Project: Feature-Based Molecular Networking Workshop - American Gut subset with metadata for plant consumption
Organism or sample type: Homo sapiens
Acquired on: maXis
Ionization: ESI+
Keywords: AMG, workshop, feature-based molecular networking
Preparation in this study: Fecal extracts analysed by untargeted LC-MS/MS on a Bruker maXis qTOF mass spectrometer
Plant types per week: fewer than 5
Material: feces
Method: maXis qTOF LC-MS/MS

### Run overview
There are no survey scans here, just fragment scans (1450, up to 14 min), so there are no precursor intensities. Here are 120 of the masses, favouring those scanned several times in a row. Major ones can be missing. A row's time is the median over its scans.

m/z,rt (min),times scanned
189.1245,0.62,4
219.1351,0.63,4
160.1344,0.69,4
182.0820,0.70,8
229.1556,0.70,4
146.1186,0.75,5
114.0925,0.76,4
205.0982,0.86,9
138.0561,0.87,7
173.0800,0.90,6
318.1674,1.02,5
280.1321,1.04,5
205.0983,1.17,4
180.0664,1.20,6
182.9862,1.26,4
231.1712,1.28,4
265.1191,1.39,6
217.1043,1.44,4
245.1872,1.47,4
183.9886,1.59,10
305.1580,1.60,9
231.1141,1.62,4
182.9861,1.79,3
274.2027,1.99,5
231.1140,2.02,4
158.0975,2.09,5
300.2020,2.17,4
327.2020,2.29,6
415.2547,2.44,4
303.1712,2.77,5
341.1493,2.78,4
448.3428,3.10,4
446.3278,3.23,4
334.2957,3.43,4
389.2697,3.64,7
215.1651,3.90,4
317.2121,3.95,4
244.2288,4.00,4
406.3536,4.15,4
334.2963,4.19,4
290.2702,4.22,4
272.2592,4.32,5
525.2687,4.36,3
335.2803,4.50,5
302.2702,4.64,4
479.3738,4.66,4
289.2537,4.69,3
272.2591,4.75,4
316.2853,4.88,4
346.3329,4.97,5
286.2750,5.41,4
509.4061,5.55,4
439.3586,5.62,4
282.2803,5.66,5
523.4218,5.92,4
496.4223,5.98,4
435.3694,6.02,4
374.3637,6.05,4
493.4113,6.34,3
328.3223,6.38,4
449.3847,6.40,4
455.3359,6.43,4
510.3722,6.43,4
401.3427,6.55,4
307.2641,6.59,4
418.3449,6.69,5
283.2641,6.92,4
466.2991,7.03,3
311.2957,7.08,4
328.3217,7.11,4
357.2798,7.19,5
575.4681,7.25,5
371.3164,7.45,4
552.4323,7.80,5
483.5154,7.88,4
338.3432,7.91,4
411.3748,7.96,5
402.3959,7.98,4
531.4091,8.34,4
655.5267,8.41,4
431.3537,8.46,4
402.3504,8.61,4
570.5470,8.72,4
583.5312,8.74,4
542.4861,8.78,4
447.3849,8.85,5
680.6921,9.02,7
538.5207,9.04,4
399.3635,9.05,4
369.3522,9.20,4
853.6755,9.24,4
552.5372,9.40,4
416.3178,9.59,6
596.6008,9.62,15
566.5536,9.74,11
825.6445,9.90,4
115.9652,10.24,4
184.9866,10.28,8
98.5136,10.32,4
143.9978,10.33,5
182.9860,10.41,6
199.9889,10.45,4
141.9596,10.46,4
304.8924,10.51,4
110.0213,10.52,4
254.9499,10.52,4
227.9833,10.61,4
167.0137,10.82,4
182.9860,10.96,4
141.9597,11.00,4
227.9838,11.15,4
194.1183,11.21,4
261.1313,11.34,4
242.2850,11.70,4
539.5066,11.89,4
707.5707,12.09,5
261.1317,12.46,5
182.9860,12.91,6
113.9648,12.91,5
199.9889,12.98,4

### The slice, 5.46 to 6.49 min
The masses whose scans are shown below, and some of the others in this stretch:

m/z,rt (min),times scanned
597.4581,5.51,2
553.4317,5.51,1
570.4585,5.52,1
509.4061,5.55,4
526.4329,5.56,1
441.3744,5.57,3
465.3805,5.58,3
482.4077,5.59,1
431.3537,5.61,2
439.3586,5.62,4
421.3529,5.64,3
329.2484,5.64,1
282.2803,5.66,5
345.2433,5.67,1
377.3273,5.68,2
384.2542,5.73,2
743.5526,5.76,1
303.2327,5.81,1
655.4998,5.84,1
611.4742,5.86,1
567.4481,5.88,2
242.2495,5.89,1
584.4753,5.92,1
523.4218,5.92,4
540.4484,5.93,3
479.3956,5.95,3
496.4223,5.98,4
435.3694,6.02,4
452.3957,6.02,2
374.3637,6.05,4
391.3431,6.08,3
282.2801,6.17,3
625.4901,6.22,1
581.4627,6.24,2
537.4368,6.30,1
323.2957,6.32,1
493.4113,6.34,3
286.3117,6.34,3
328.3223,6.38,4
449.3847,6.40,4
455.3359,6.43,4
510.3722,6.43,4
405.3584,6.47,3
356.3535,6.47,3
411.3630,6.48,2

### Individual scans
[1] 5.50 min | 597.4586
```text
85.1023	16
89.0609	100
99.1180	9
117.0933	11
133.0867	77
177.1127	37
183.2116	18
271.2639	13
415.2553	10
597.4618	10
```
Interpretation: Likely formula C31H64O10 ([M+H]+, ion C31H65O10+). This scan alone may not settle the call. Confidence 0.79.
Annotated peaks: 85.1023 C6H13+ | 89.0609 C4H9O2+ | 99.1180 C7H15+ | 133.0867 C6H13O3+ | 177.1127 C8H17O4+ | 183.2116 C13H27+ | 271.2639 C17H35O2+ | 415.2553 C18H39O10+ (loss of C13H26) | 597.4618 precursor
Ranked candidates for C31H64O10 [M+H]+: CCCCCCCCCCCCCOCCOCCOCCOCCOCCOCCOCCOCCOCCO, p=19% | CC(C)CCCCCCCCCCOCCOCCOCCOCCOCCOCCOCCOCCOCCO, p=3% | other, p=78%

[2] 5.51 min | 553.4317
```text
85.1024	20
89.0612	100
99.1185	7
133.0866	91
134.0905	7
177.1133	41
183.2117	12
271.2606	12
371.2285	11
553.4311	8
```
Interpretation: Likely formula C29H60O9 ([M+H]+, ion C29H61O9+). Confidence 0.96. Likely class: Organooxygen compounds.
Annotated peaks: 85.1024 C6H13+ | 89.0612 C4H9O2+ | 133.0866 C6H13O3+ | 177.1133 C8H17O4+ | 183.2117 C13H27+ | 371.2285 C16H35O9+ (loss of C13H26) | 553.4311 precursor
Ranked candidates for C29H60O9 [M+H]+: CCCCCCCCCCCCCOCCOCCOCCOCCOCCOCCOCCOCCO, p=19% | CC(C)CCCCCCCCCCOCCOCCOCCOCCOCCOCCOCCOCCO, p=5% | other, p=76%

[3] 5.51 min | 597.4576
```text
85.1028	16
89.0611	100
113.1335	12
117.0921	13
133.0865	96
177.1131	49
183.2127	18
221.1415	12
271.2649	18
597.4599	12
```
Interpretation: Likely formula C31H64O10 ([M+H]+, ion C31H65O10+). Confidence 0.88.
Annotated peaks: 89.0611 C4H9O2+ | 113.1335 C8H17+ | 117.0921 C6H13O2+ | 133.0865 C6H13O3+ | 177.1131 C8H17O4+ | 183.2127 C13H27+ | 271.2649 C17H35O2+ | 597.4599 precursor
Ranked candidates for C31H64O10 [M+H]+: CCCCCCCCCCCCCOCCOCCOCCOCCOCCOCCOCCOCCOCCO, p=32% | CC(C)CCCCCCCCCCOCCOCCOCCOCCOCCOCCOCCOCCOCCO, p=5% | CCCCCCCCCCC(C)COCCOCCOCCOCCOCCOCCOCCOCCOCCO, p=4% | other, p=59%

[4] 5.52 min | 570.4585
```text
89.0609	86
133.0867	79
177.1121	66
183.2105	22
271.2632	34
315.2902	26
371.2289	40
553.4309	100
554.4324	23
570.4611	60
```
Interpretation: Appears at about the same time as scan 2, and the two masses fit one molecule, C29H60O9, as [M+H]+ there and [M+NH4]+ here. So this ion is probably C29H64NO9+.
Annotated peaks: 89.0609 C4H9O2+ | 133.0867 C6H13O3+ | 271.2632 C17H35O2+ | 371.2289 C16H35O9+ (loss of C13H29N) | 553.4309 C29H61O9+ (loss of NH3) | 570.4611 precursor
Ranked candidates for C29H60O9 [M+NH4]+: CCCCCCCCCCCCCOCCOCCOCCOCCOCCOCCOCCOCCO, p=33% | CC(C)CCCCCCCCCCOCCOCCOCCOCCOCCOCCOCCOCCO, p=7% | other, p=60%

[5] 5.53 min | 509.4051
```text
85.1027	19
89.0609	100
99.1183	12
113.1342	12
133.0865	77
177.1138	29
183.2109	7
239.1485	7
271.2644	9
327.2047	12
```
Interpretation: Likely formula C27H56O8 ([M+H]+, ion C27H57O8+). Confidence 0.98.
Annotated peaks: 85.1027 C6H13+ | 99.1183 C7H15+ | 183.2109 C13H27+ | 271.2644 C17H35O2+ | 327.2047 C14H31O8+ (loss of C13H26)
Ranked candidates for C27H56O8 [M+H]+: CCCCCCCCCCCCCOCCOCCOCCOCCOCCOCCOCCO, p=13% | CC(C)CCCCCCCCCCOCCOCCOCCOCCOCCOCCOCCO, p=9% | other, p=78%

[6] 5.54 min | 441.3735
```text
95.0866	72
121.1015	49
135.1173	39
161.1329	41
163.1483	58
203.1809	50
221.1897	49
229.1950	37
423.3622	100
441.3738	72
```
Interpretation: The ion is C30H49O2+. Confidence 1.00.
Annotated peaks: 95.0866 C7H11+ | 121.1015 C9H13+ | 135.1173 C10H15+ | 161.1329 C12H17+ | 163.1483 C12H19+ | 203.1809 C15H23+ | 423.3622 C30H47O+ (loss of H2O) | 441.3738 precursor

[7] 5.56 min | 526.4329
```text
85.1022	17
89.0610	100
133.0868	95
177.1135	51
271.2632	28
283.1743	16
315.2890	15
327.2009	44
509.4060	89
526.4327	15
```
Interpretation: Elutes with scan 5, and together they fit one molecule, C27H56O8, as [M+H]+ there and [M+NH4]+ here. That would make the ion C27H60NO8+.
Annotated peaks: 85.1022 C6H13+ | 271.2632 C17H35O2+ | 509.4060 C27H57O8+ (loss of NH3) | 526.4327 precursor
Ranked candidates for C27H56O8 [M+NH4]+: CCCCCCCCCCCCCOCCOCCOCCOCCOCCOCCOCCO, p=23% | CC(C)CCCCCCCCCCOCCOCCOCCOCCOCCOCCOCCO, p=15% | other, p=62%

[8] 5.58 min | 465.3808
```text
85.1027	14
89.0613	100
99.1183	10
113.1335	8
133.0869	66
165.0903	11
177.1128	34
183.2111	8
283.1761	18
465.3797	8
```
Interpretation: Likely formula C25H52O7 ([M+H]+, ion C25H53O7+). Confidence 0.98. Likely class: Organooxygen compounds.
Annotated peaks: 85.1027 C6H13+ | 99.1183 C7H15+ | 113.1335 C8H17+ | 183.2111 C13H27+ | 283.1761 C12H27O7+ (loss of C13H26) | 465.3797 precursor

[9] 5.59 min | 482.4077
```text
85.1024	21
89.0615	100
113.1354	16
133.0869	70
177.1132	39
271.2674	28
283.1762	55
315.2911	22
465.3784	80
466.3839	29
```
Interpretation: Comes out with scan 8, and the two masses fit one molecule, C25H52O7, as [M+H]+ there and [M+NH4]+ here. From this scan alone: Low-mass fragments fit 133.0869 C6H13O3+, 85.1024 C6H13+. Commonly read as 133.0869 (polyethylene glycol unit), though other structures fit.

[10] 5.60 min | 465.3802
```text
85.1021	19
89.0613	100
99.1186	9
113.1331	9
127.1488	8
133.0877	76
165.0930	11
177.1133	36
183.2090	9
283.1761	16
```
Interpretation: Low-mass fragments fit 127.1488 C9H19+, 113.1331 C8H17+, 85.1021 C6H13+.

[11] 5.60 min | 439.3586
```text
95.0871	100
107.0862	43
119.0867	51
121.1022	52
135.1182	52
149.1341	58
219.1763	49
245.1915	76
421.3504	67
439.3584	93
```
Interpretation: The ion is C30H47O2+. Confidence 1.00.
Annotated peaks: 107.0862 C8H11+ | 119.0867 C9H11+ | 121.1022 C9H13+ | 135.1182 C10H15+ | 149.1341 C11H17+ | 219.1763 C15H23O+ | 245.1915 C17H25O+ (loss of C13H22O) | 421.3504 C30H45O+ (loss of H2O) | 439.3584 precursor

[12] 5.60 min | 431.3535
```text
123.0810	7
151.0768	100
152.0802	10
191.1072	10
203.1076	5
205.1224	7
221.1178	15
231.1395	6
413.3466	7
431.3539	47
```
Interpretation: The ion is C28H47O3+. Confidence 1.00.
Annotated peaks: 123.0810 C8H11O+ | 151.0768 C9H11O2+ | 191.1072 C12H15O2+ | 203.1076 C13H15O2+ | 205.1224 C13H17O2+ | 221.1178 C13H17O3+ | 231.1395 C15H19O2+ | 431.3539 precursor

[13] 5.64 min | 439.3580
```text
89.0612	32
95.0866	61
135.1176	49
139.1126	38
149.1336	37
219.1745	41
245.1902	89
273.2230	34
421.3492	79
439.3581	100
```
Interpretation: The ion is C30H47O2+. Confidence 1.00.
Annotated peaks: 95.0866 C7H11+ | 135.1176 C10H15+ | 139.1126 C9H15O+ | 149.1336 C11H17+ | 219.1745 C15H23O+ | 245.1902 C17H25O+ (loss of C13H22O) | 273.2230 C19H29O+ (loss of C11H18O) | 421.3492 C30H45O+ (loss of H2O) | 439.3581 precursor

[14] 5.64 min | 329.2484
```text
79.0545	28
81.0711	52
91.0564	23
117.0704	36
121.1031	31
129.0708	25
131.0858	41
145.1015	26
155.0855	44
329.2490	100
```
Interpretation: The ion is C22H33O2+.

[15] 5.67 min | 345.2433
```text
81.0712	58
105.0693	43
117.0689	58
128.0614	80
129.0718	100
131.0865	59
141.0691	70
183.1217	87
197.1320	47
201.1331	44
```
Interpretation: Tentative composition C22H33O3+.

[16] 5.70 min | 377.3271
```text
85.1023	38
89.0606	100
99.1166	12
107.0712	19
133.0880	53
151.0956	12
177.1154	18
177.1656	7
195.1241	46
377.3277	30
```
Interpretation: Likely formula C21H44O5 ([M+H]+, ion C21H45O5+). Confidence 0.96.
Annotated peaks: 85.1023 C6H13+ | 99.1166 C7H15+ | 107.0712 C4H11O3+ | 177.1656 C13H21+ | 195.1241 C8H19O5+ (loss of C13H26) | 377.3277 precursor
Ranked candidates for C21H44O5 [M+H]+: 2-[2-[2-(2-tridecoxyethoxy)ethoxy]ethoxy]ethanol, CCCCCCCCCCCCCOCCOCCOCCOCCO, p=43% | 2-[2-[2-[2-(11-methyldodecoxy)ethoxy]ethoxy]ethoxy]ethanol, CC(C)CCCCCCCCCCOCCOCCOCCOCCO, p=5% | other, p=52%

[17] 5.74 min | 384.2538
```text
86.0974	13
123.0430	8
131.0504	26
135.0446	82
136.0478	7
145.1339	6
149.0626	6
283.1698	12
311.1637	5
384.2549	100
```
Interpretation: Low-mass fragments fit 86.0974 C5H12N+. Commonly read as 86.0974 (leucine or isoleucine immonium), though other structures fit.

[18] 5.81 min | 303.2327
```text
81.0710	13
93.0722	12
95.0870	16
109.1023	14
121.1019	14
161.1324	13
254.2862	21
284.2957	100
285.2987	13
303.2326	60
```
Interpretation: The ion is C20H31O2+.

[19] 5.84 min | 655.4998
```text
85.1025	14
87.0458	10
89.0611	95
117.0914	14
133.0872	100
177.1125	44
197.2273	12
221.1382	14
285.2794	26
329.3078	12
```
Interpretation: Likely formula C34H70O11 ([M+H]+, ion C34H71O11+). Confidence 0.94.
Annotated peaks: 85.1025 C6H13+ | 89.0611 C4H9O2+ | 117.0914 C6H13O2+ | 133.0872 C6H13O3+ | 177.1125 C8H17O4+ | 197.2273 C14H29+ | 285.2794 C18H37O2+ | 329.3078 C20H41O3+
Ranked candidates for C34H70O11 [M+H]+: CCCCCCCCCCCCCCOCCOCCOCCOCCOCCOCCOCCOCCOCCOCCO, p=47% | other, p=53%

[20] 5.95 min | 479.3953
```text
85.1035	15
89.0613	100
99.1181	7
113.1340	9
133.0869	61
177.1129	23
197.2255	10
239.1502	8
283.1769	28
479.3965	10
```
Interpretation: Likely formula C26H54O7 ([M+H]+, ion C26H55O7+).

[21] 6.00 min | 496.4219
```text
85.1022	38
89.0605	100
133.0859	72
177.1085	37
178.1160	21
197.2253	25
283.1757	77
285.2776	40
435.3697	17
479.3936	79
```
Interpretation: Elutes with scan 20, and together they fit one molecule, C26H54O7, as [M+H]+ there and [M+NH4]+ here. That would make the ion C26H58NO7+.
Annotated peaks: 85.1022 C6H13+ | 283.1757 C12H27O7+ | 435.3697 C24H51O6+ (loss of C2H7NO)
Ranked candidates for C26H54O7 [M+NH4]+: 3,6,9,12,15,18-Hexaoxadotriacontan-1-ol, CCCCCCCCCCCCCCOCCOCCOCCOCCOCCOCCO, p=38% | other, p=62%

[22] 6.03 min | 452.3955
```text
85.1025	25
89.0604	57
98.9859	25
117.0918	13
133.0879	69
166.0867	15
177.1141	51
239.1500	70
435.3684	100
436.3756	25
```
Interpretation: Likely formula C24H50O6 ([M+NH4]+, ion C24H54NO6+). Confidence 0.81. Likely class: Organooxygen compounds.
Annotated peaks: 85.1025 C6H13+ | 117.0918 C6H13O2+ | 239.1500 C10H23O6+ | 435.3684 C24H51O6+ (loss of NH3)
Ranked candidates for C24H50O6 [M+NH4]+: CCCCCCCCCCCCCCOCCOCCOCCOCCOCCO, p=38% | CCCCCCCCOCCOCCOCCOCCOCCOCCCCCC, p=10% | other, p=52%

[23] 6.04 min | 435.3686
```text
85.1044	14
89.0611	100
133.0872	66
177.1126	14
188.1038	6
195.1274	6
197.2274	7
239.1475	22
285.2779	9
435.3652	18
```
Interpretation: Comes out with scan 22, and the two masses fit one molecule, C24H50O6, as [M+NH4]+ there and [M+H]+ here. That would make the ion C24H51O6+.
Annotated peaks: 197.2274 C14H29+

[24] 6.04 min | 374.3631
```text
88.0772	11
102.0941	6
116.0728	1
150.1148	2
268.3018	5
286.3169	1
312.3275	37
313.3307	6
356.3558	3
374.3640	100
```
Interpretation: Tentatively 2-[hexadecyl-[2-(2-hydroxyethoxy)ethyl]amino]ethanol, CCCCCCCCCCCCCCCCN(CCO)CCOCCO or a related isomer (C22H47NO3, [M+H]+). This scan alone may not settle the call. Confidence 0.66.
Annotated peaks: 268.3018 C18H38N+ (loss of C4H10O3) | 312.3275 C20H42NO+ (loss of C2H6O2) | 356.3558 C22H46NO2+ (loss of H2O) | 374.3640 precursor

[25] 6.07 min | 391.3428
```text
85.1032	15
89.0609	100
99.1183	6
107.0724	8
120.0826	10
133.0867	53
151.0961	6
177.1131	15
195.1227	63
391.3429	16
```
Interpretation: Likely formula C22H46O5 ([M+H]+, ion C22H47O5+). Confidence 0.97.
Annotated peaks: 99.1183 C7H15+ | 195.1227 C8H19O5+ (loss of C14H28) | 391.3429 precursor
Ranked candidates for C22H46O5 [M+H]+: 2-[2-[2-(2-tetradecoxyethoxy)ethoxy]ethoxy]ethanol, CCCCCCCCCCCCCCOCCOCCOCCOCCO, p=48% | other, p=52%

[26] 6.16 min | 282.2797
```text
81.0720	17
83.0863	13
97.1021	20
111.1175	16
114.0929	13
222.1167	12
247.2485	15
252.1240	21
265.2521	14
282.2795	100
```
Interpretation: Tentative composition C18H36NO+.

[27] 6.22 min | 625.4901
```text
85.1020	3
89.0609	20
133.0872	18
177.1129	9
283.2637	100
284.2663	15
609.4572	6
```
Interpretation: Tentatively CCCCCCCCCCCCCCCOCCOCCOCCOCCOCCOCCOCCOCCOCCO or a related isomer (C33H68O10, [M+H]+). Confidence 0.56.
Annotated peaks: 89.0609 C4H9O2+ | 133.0872 C6H13O3+ | 177.1129 C8H17O4+ | 283.2637 C18H35O2+ | 609.4572 C32H65O10+ (loss of CH4)

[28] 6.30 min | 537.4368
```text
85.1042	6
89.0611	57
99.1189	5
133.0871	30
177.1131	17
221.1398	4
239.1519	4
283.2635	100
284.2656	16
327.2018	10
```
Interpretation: Formula candidates: C29H61O8+, score 0.63. If right, neutral C29H60O8, [M+H]+. If C29H61O8+: fragment formulas: 327.2018 C14H31O8+, 283.2635 C18H35O2+.

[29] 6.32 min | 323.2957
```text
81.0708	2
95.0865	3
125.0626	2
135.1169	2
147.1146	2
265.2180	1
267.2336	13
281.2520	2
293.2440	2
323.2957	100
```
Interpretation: The ion is C21H39O2+. Confidence 0.93.
Annotated peaks: 81.0708 C6H9+ | 95.0865 C7H11+ | 135.1169 C10H15+ (loss of C11H24O2) | 265.2180 C17H29O2+ (loss of C4H10) | 267.2336 C17H31O2+ (loss of C4H8) | 323.2957 precursor

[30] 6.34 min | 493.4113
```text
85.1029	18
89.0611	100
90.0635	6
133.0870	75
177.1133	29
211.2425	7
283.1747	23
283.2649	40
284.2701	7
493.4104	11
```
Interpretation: Likely formula C27H56O7 ([M+H]+, ion C27H57O7+). Confidence 0.92. Likely class: Organooxygen compounds.
Annotated peaks: 211.2425 C15H31+ | 493.4104 precursor
Ranked candidates for C27H56O7 [M+H]+: CCCCCCCCCCCCCCCOCCOCCOCCOCCOCCOCCO, p=45% | other, p=55%

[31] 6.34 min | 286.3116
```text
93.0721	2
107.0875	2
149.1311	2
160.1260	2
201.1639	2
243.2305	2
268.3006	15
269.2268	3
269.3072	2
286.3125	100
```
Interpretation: Probably SPB 18:0;O, C18H39NO, as [M+H]+.

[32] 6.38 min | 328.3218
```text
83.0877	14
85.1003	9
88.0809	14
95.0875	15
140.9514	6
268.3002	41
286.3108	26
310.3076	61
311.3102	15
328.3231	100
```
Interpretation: The ion is C20H42NO2+.

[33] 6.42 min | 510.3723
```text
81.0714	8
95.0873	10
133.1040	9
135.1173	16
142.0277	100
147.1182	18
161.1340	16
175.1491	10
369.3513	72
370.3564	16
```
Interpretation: [M+H]+ of C29H52NO4P; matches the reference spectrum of CC(C)CCCC(C)C1CCC2C3CC=C4CC(OP(=O)(O)OCCN)CCC4(C)C3CCC12C.
Annotated peaks: 135.1173 C10H15+ | 142.0277 C2H9NO4P+ | 147.1182 C11H15+ | 161.1340 C12H17+ | 175.1491 C13H19+

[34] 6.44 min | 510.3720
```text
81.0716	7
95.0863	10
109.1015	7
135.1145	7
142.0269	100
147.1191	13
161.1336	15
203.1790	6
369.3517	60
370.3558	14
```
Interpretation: C29H52NO4P, [M+H]+, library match (level 2). SMILES C1(C(C)CCCC(C)C)CCC2C3CC=C4CC(OP(=O)(O)OCCN)CCC4(C)C3CCC12C.
Annotated peaks: 95.0863 C7H11+ | 109.1015 C8H13+ | 142.0269 C2H9NO4P+ | 161.1336 C12H17+ | 369.3517 C27H45+ (piece *C1CCC2(C)C(=CCC3C2CCC2(C)C(C(C)CCCC(C)C)CCC32)C1)

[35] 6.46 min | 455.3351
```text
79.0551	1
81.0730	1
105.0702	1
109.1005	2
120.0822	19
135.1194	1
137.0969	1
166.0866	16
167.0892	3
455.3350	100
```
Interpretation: Low-mass fragments fit 120.0822 C8H10N+, 105.0702 C8H9+, 79.0551 C6H7+. Commonly read as 120.0822 (phenylalanine immonium), though other structures fit.

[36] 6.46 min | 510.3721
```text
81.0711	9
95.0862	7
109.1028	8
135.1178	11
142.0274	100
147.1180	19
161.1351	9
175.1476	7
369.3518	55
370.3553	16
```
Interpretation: Level 2: C29H52NO4P | [M+H]+ | CC(C)CCCC(C)C1CCC2C3CC=C4CC(OP(=O)(O)OCCN)CCC4(C)C3CCC12C.
Annotated peaks: 81.0711 C6H9+ | 95.0862 C7H11+ | 135.1178 C10H15+ | 142.0274 C2H9NO4P+ | 147.1180 C11H15+ | 369.3518 C27H45+ (piece *C1CCC2(C)C(=CCC3C2CCC2(C)C(C(C)CCCC(C)C)CCC32)C1)

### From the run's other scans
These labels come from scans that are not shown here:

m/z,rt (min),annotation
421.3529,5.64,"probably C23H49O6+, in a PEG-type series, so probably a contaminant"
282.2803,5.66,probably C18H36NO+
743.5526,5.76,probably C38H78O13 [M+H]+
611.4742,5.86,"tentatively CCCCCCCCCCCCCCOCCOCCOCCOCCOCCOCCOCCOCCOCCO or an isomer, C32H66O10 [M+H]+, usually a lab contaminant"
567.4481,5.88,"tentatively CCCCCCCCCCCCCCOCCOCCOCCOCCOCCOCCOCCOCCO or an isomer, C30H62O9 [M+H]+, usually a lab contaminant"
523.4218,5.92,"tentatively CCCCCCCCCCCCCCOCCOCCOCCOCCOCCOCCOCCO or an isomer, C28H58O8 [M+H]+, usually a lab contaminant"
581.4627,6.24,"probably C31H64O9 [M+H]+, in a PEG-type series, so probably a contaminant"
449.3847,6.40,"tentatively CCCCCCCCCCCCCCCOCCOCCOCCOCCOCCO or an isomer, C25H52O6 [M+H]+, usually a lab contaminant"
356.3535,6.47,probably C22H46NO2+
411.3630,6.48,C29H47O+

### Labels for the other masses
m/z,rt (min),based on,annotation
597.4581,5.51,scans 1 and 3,"probably C31H64O10 [M+H]+, in a PEG-type series, so probably a contaminant"
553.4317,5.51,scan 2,"probably C29H60O9 [M+H]+, in a PEG-type series, so probably a contaminant"
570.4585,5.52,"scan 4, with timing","probably [M+NH4]+ of the molecule that gives 553.4317 (C29H60O9), in a PEG-type series, so probably a contaminant"
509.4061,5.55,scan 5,"probably C27H56O8 [M+H]+, in a PEG-type series, so probably a contaminant"
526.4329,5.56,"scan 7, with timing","probably [M+NH4]+ of the molecule that gives 509.4061 (C27H56O8), in a PEG-type series, so probably a contaminant"
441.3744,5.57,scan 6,C30H49O2+
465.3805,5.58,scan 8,"probably C25H52O7 [M+H]+, in a PEG-type series, so probably a contaminant"
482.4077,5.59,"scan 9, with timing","probably [M+NH4]+ of the molecule that gives 465.3805 (C25H52O7), in a PEG-type series, so probably a contaminant"
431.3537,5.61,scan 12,C28H47O3+
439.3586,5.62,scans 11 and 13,C30H47O2+
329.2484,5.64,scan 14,probably C22H33O2+
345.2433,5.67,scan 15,tentatively C22H33O3+
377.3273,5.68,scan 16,"probably C21H44O5 [M+H]+, in a PEG-type series, so probably a contaminant"
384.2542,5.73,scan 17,unlabelled
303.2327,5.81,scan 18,probably C20H31O2+
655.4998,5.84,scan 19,"probably C34H70O11 [M+H]+, in a PEG-type series, so probably a contaminant"
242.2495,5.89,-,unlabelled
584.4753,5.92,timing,"probably [M+NH4]+ of the molecule that gives 567.4481 (tentatively CCCCCCCCCCCCCCOCCOCCOCCOCCOCCOCCOCCOCCO or an isomer), usually a lab contaminant"
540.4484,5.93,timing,"probably [M+NH4]+ of the molecule that gives 523.4218 (tentatively CCCCCCCCCCCCCCOCCOCCOCCOCCOCCOCCOCCO or an isomer), usually a lab contaminant"
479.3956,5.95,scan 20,"probably C26H54O7 [M+H]+, in a PEG-type series, so probably a contaminant"
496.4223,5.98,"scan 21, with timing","probably [M+NH4]+ of the molecule that gives 479.3956 (C26H54O7), in a PEG-type series, so probably a contaminant"
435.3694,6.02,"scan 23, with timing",probably [M+H]+ of the molecule that gives 452.3957 (C24H50O6)
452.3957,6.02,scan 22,probably C24H50O6 [M+NH4]+
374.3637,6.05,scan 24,"tentatively 2-[hexadecyl-[2-(2-hydroxyethoxy)ethyl]amino]ethanol or an isomer, C22H47NO3 [M+H]+, usually a lab contaminant"
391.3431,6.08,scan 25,"probably C22H46O5 [M+H]+, in a PEG-type series, so probably a contaminant"
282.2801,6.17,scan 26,tentatively C18H36NO+
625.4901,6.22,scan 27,"tentatively CCCCCCCCCCCCCCCOCCOCCOCCOCCOCCOCCOCCOCCOCCO or an isomer, C33H68O10 [M+H]+, usually a lab contaminant"
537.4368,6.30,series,"likely an ethoxylated polymer, one of a series with steps of C2H4O"
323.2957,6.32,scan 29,C21H39O2+
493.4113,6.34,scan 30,"probably C27H56O7 [M+H]+, in a PEG-type series, so probably a contaminant"
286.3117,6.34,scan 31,"likely SPB 18:0;O, C18H39NO [M+H]+"
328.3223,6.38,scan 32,probably C20H42NO2+
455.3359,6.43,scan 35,unlabelled
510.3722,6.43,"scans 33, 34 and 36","putatively CC(C)CCCC(C)C1CCC2C3CC=C4CC(OP(=O)(O)OCCN)CCC4(C)C3CCC12C, C29H52NO4P [M+H]+"
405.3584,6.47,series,"likely an ethoxylated polymer, one of a series with steps of C2H4O"

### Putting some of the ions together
- At 5.51 min, 2 masses probably come from one molecule, C29H60O9, in a PEG-type series, so probably a contaminant: 553.4317 [M+H]+ and 570.4585 [M+NH4]+.
- At 5.55 min, 2 masses probably come from one molecule, C27H56O8, in a PEG-type series, so probably a contaminant: 509.4061 [M+H]+ and 526.4329 [M+NH4]+.
- At 5.58 min, 2 masses probably come from one molecule, C25H52O7, in a PEG-type series, so probably a contaminant: 465.3805 [M+H]+ and 482.4077 [M+NH4]+.
- At 5.88 min, 2 masses probably come from one molecule, tentatively CCCCCCCCCCCCCCOCCOCCOCCOCCOCCOCCOCCOCCO or an isomer (C30H62O9), usually a lab contaminant: 567.4481 [M+H]+ and 584.4753 [M+NH4]+.
- At 5.92 min, 2 masses probably come from one molecule, tentatively CCCCCCCCCCCCCCOCCOCCOCCOCCOCCOCCOCCO or an isomer (C28H58O8), usually a lab contaminant: 523.4218 [M+H]+ and 540.4484 [M+NH4]+.
- At 5.95 min, 2 masses probably come from one molecule, C26H54O7, in a PEG-type series, so probably a contaminant: 479.3956 [M+H]+ and 496.4223 [M+NH4]+.
- At 6.02 min, 2 masses probably come from one molecule, C24H50O6: 452.3957 [M+NH4]+ and 435.3694 [M+H]+.